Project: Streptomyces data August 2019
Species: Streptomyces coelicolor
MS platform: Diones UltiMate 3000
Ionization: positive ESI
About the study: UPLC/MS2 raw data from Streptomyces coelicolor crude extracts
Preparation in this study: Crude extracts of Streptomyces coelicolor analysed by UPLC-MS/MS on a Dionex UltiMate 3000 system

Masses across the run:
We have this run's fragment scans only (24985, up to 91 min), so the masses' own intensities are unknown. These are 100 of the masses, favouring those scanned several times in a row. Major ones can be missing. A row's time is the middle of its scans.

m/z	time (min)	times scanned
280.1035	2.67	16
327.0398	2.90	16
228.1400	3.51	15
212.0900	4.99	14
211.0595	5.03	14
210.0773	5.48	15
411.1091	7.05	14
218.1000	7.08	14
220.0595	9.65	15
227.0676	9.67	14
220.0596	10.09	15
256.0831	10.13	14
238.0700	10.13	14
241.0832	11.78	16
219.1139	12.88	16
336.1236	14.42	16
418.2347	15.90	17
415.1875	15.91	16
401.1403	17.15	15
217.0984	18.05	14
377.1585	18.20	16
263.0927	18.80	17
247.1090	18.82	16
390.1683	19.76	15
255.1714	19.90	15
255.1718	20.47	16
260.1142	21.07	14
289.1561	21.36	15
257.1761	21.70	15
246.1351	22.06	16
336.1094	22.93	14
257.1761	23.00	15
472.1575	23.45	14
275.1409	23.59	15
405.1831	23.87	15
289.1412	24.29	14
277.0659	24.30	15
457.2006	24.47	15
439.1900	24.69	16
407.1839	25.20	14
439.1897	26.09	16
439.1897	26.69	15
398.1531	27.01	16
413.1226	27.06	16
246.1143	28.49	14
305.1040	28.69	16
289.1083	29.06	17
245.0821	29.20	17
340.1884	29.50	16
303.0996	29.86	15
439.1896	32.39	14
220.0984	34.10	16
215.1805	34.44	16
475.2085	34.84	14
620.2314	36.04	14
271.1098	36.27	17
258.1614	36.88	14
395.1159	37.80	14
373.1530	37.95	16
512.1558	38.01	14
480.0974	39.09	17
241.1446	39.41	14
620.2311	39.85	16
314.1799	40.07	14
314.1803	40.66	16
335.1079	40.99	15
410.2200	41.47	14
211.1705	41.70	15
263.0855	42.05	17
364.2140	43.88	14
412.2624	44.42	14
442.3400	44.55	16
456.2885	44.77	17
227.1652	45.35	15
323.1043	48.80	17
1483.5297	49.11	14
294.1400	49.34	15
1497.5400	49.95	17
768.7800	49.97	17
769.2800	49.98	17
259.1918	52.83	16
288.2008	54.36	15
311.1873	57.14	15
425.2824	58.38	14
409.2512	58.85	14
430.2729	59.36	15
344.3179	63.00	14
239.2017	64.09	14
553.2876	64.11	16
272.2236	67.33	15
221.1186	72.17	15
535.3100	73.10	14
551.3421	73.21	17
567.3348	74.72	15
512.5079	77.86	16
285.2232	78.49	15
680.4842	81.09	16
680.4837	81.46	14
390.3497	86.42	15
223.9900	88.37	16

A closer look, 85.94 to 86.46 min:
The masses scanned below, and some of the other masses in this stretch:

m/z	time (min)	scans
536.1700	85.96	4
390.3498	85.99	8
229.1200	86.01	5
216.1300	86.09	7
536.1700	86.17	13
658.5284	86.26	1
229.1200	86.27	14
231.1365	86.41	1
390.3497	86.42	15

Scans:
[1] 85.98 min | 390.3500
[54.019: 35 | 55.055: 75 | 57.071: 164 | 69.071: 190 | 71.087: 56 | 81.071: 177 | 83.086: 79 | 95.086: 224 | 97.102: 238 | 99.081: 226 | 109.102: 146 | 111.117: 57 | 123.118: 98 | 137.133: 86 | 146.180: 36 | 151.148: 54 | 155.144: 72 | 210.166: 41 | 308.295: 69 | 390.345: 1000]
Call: Formula candidates: C24H44N3O+, score 0.83. Top candidate: [M+H]+ of C24H43N3O. Under C24H44N3O+: peaks explained: 308.295 C20H38NO+, 155.144 C10H19O+, 151.148 C11H19+, 137.133 C10H17+, 123.118 C9H15+, 111.117 C8H15+, 109.102 C8H13+, 99.081 C6H11O+, 97.102 C7H13+, 95.086 C7H11+, 83.086 C6H11+, 81.071 C6H9+, 71.087 C5H11+, 69.071 C5H9+, 57.071 C4H9+, 55.055 C4H7+. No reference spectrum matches.

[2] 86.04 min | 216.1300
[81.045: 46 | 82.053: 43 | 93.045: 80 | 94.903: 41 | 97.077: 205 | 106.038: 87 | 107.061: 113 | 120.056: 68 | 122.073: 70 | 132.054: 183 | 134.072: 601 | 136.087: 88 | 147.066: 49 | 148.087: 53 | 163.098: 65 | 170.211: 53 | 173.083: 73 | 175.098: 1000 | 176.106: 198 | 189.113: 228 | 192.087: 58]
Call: Low-mass fragments fit 97.077 C5H9N2+. No formula scored well. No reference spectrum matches.

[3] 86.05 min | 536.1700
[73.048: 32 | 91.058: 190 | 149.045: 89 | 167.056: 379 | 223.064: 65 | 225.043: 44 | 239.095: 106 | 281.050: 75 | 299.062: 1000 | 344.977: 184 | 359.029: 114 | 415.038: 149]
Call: Reads as siloxane background ion. Confidence 0.95.

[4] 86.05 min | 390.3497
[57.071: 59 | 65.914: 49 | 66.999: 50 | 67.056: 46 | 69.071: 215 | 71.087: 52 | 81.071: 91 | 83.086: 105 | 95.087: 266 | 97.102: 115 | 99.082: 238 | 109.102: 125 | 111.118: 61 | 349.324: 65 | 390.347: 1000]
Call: Best ion formula, uncertain: C24H44N3O+. Confidence 0.51.
Peak formulas, by exact mass: 69.071: C5H9+; 71.087: C5H11+; 81.071: C6H9+; 83.086: C6H11+; 95.087: C7H11+; 97.102: C7H13+; 99.082: C6H11O+; 109.102: C8H13+; 111.118: C8H15+; 349.324: C22H41N2O+ (C2H3N lost); 390.347: C24H44N3O+ (precursor)

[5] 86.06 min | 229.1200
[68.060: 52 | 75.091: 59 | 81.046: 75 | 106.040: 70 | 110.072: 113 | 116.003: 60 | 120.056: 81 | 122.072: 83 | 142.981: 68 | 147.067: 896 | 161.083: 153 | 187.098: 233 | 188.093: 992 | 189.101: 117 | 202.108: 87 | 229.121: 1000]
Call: Best ion formula, uncertain: C11H13N6+. Confidence 0.66.
Peak formulas, by exact mass: 81.046: C4H5N2+ (C7H8N4 lost); 106.040: C5H4N3+ (C6H9N3 lost); 110.072: C5H8N3+ (C6H5N3 lost); 120.056: C6H6N3+ (C5H7N3 lost); 122.072: C6H8N3+ (C5H5N3 lost); 147.067: C7H7N4+ (C4H6N2 lost); 161.083: C8H9N4+ (C3H4N2 lost); 187.098: C10H11N4+ (CH2N2 lost); 188.093: C9H10N5+ (C2H3N lost); 189.101: C9H11N5+•; 202.108: C10H12N5+ (HCN lost); 229.121: C11H13N6+ (precursor)

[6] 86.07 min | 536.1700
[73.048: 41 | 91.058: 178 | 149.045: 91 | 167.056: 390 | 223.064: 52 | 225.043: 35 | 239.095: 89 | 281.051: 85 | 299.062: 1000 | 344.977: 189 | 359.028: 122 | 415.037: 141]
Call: Reads as siloxane background ion. Confidence 0.95.

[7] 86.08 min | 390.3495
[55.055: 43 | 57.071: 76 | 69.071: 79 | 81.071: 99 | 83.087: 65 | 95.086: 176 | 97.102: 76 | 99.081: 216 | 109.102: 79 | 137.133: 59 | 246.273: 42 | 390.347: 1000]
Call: Best ion formula, uncertain: C24H44N3O+. Confidence 0.51.
Peak formulas, by exact mass: 55.055: C4H7+; 69.071: C5H9+; 81.071: C6H9+; 95.086: C7H11+; 97.102: C7H13+; 99.081: C6H11O+; 109.102: C8H13+; 137.133: C10H17+; 390.347: C24H44N3O+ (precursor)

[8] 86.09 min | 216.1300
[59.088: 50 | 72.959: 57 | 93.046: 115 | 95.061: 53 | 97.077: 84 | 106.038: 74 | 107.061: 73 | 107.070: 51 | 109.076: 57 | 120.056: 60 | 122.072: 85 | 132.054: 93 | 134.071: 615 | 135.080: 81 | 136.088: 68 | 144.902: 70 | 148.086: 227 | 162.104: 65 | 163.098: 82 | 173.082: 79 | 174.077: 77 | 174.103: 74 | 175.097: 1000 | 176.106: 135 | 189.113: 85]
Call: Low-mass fragments fit 109.076 C6H9N2+, 107.070 C4H11O3+, 97.077 C5H9N2+, 95.061 C5H7N2+. No formula scored well. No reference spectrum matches.

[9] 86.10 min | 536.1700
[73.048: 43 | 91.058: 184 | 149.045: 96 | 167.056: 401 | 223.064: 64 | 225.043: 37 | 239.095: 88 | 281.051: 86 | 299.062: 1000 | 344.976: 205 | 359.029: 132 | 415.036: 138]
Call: Reads as siloxane background ion. Confidence 0.95.

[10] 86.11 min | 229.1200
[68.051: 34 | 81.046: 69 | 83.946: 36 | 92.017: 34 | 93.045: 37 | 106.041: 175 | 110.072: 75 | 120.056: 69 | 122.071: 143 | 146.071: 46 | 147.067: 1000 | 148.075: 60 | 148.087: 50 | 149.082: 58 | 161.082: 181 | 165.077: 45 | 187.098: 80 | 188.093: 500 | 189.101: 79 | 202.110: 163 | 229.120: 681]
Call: Best ion formula, uncertain: C11H13N6+. Confidence 0.57.
Peak formulas, by exact mass: 81.046: C4H5N2+ (C7H8N4 lost); 106.041: C5H4N3+ (C6H9N3 lost); 110.072: C5H8N3+ (C6H5N3 lost); 120.056: C6H6N3+ (C5H7N3 lost); 122.071: C6H8N3+ (C5H5N3 lost); 146.071: C8H8N3+ (C3H5N3 lost); 147.067: C7H7N4+ (C4H6N2 lost); 148.087: C8H10N3+ (C3H3N3 lost); 149.082: C7H9N4+ (C4H4N2 lost); 161.082: C8H9N4+ (C3H4N2 lost); 187.098: C10H11N4+ (CH2N2 lost); 188.093: C9H10N5+ (C2H3N lost); 202.110: C10H12N5+ (HCN lost); 229.120: C11H13N6+ (precursor)

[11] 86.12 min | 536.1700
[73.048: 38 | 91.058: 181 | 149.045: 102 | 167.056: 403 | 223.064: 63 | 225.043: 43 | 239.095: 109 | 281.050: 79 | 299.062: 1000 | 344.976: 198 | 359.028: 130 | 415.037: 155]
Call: Reads as siloxane background ion. Confidence 0.95.

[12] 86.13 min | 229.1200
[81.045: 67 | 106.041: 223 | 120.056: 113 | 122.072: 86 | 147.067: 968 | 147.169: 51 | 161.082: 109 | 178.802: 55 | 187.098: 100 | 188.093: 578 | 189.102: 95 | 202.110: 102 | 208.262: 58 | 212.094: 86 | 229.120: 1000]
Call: Best ion formula, uncertain: C11H13N6+. Confidence 0.66.
Peak formulas, by exact mass: 81.045: C4H5N2+ (C7H8N4 lost); 106.041: C5H4N3+ (C6H9N3 lost); 120.056: C6H6N3+ (C5H7N3 lost); 122.072: C6H8N3+ (C5H5N3 lost); 147.067: C7H7N4+ (C4H6N2 lost); 161.082: C8H9N4+ (C3H4N2 lost); 187.098: C10H11N4+ (CH2N2 lost); 188.093: C9H10N5+ (C2H3N lost); 202.110: C10H12N5+ (HCN lost); 212.094: C11H10N5+ (NH3 lost); 229.120: C11H13N6+ (precursor)

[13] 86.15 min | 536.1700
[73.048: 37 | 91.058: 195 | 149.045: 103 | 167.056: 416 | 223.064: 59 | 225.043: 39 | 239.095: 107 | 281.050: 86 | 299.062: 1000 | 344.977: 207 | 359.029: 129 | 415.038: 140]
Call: Reads as siloxane background ion. Confidence 0.95.

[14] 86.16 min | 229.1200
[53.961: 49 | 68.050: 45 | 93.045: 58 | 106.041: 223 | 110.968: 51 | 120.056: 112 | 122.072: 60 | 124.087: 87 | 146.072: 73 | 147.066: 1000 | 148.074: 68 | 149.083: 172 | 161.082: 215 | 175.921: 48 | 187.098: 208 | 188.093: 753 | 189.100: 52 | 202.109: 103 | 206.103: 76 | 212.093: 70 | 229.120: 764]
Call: Best ion formula, uncertain: C11H13N6+. Confidence 0.66.
Peak formulas, by exact mass: 68.050: C4H6N+ (C7H7N5 lost); 93.045: C5H5N2+ (C6H8N4 lost); 106.041: C5H4N3+ (C6H9N3 lost); 120.056: C6H6N3+ (C5H7N3 lost); 122.072: C6H8N3+ (C5H5N3 lost); 124.087: C6H10N3+ (C5H3N3 lost); 146.072: C8H8N3+ (C3H5N3 lost); 147.066: C7H7N4+ (C4H6N2 lost); 149.083: C7H9N4+ (C4H4N2 lost); 161.082: C8H9N4+ (C3H4N2 lost); 187.098: C10H11N4+ (CH2N2 lost); 188.093: C9H10N5+ (C2H3N lost); 202.109: C10H12N5+ (HCN lost); 212.093: C11H10N5+ (NH3 lost); 229.120: C11H13N6+ (precursor)

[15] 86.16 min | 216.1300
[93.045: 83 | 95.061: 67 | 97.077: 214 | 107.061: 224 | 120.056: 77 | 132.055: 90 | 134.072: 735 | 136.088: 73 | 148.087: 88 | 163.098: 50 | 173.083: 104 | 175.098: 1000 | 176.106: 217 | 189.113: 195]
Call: Low-mass fragments fit 97.077 C5H9N2+, 95.061 C5H7N2+. No formula scored well. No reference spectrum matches.

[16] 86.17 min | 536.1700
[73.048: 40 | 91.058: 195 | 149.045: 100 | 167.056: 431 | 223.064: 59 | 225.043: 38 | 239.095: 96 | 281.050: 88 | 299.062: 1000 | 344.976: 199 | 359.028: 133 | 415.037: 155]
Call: Reads as siloxane background ion. Confidence 0.95.

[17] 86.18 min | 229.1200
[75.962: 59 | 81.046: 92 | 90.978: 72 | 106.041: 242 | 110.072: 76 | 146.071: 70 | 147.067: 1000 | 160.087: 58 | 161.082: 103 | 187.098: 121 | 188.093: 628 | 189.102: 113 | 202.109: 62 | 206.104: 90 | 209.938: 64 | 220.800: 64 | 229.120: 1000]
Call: Best ion formula, uncertain: C11H13N6+. Confidence 0.66.
Peak formulas, by exact mass: 81.046: C4H5N2+ (C7H8N4 lost); 106.041: C5H4N3+ (C6H9N3 lost); 110.072: C5H8N3+ (C6H5N3 lost); 146.071: C8H8N3+ (C3H5N3 lost); 147.067: C7H7N4+ (C4H6N2 lost); 160.087: C9H10N3+ (C2H3N3 lost); 161.082: C8H9N4+ (C3H4N2 lost); 187.098: C10H11N4+ (CH2N2 lost); 188.093: C9H10N5+ (C2H3N lost); 189.102: C9H11N5+•; 202.109: C10H12N5+ (HCN lost); 229.120: C11H13N6+ (precursor)

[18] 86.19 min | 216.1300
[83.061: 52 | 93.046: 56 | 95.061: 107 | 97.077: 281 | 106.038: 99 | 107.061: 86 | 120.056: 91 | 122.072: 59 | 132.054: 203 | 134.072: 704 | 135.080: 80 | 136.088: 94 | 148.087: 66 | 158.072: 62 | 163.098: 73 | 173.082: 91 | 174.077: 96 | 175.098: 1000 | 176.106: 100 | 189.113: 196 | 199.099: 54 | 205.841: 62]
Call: Low-mass fragments fit 97.077 C5H9N2+, 95.061 C5H7N2+, 83.061 C4H7N2+. No formula scored well. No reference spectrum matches.

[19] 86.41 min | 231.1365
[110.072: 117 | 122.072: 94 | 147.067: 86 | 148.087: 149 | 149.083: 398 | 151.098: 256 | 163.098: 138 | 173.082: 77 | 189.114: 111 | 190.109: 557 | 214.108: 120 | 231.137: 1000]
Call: Best ion formula, uncertain: C11H15N6+. Confidence 0.57.
Peak formulas, by exact mass: 110.072: C5H8N3+ (C6H7N3 lost); 122.072: C6H8N3+ (C5H7N3 lost); 147.067: C7H7N4+ (C4H8N2 lost); 148.087: C8H10N3+ (C3H5N3 lost); 149.083: C7H9N4+ (C4H6N2 lost); 151.098: C7H11N4+ (C4H4N2 lost); 163.098: C8H11N4+ (C3H4N2 lost); 173.082: C9H9N4+ (C2H6N2 lost); 189.114: C10H13N4+ (CH2N2 lost); 190.109: C9H12N5+ (C2H3N lost); 231.137: C11H15N6+ (precursor)

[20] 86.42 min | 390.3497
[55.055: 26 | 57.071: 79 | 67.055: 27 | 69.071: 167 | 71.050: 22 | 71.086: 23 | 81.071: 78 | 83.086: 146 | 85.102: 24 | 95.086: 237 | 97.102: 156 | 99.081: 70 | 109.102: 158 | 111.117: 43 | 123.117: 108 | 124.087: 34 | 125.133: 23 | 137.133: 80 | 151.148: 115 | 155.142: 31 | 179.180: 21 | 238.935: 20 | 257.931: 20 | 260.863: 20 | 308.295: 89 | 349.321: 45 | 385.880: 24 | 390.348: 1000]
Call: Best ion formula, uncertain: C24H44N3O+. Confidence 0.51.
Peak formulas, by exact mass: 55.055: C4H7+; 57.071: C4H9+; 67.055: C5H7+; 69.071: C5H9+; 71.050: C4H7O+; 71.086: C5H11+; 81.071: C6H9+; 83.086: C6H11+; 85.102: C6H13+; 95.086: C7H11+; 97.102: C7H13+; 99.081: C6H11O+; 109.102: C8H13+; 111.117: C8H15+; 123.117: C9H15+; 124.087: C6H10N3+; 125.133: C9H17+; 137.133: C10H17+; 151.148: C11H19+; 179.180: C13H23+; 308.295: C20H38NO+ (C4H6N2 lost); 349.321: C22H41N2O+ (C2H3N lost); 390.348: C24H44N3O+ (precursor)

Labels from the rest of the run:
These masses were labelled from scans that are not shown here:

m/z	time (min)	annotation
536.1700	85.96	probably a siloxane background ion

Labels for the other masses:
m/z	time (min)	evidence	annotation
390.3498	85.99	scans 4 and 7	tentatively C24H44N3O+
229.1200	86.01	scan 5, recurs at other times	tentatively C11H13N6+ (perhaps background, or a peak's tail)
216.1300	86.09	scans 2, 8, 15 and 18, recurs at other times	unlabelled (perhaps background, or a peak's tail)
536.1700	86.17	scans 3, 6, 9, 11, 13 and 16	probably a siloxane background ion
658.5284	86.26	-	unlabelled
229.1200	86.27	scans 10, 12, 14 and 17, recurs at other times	tentatively C11H13N6+ (perhaps background, or a peak's tail)
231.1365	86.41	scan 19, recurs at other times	tentatively C11H15N6+ (perhaps background, or a peak's tail)
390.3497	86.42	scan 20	tentatively C24H44N3O+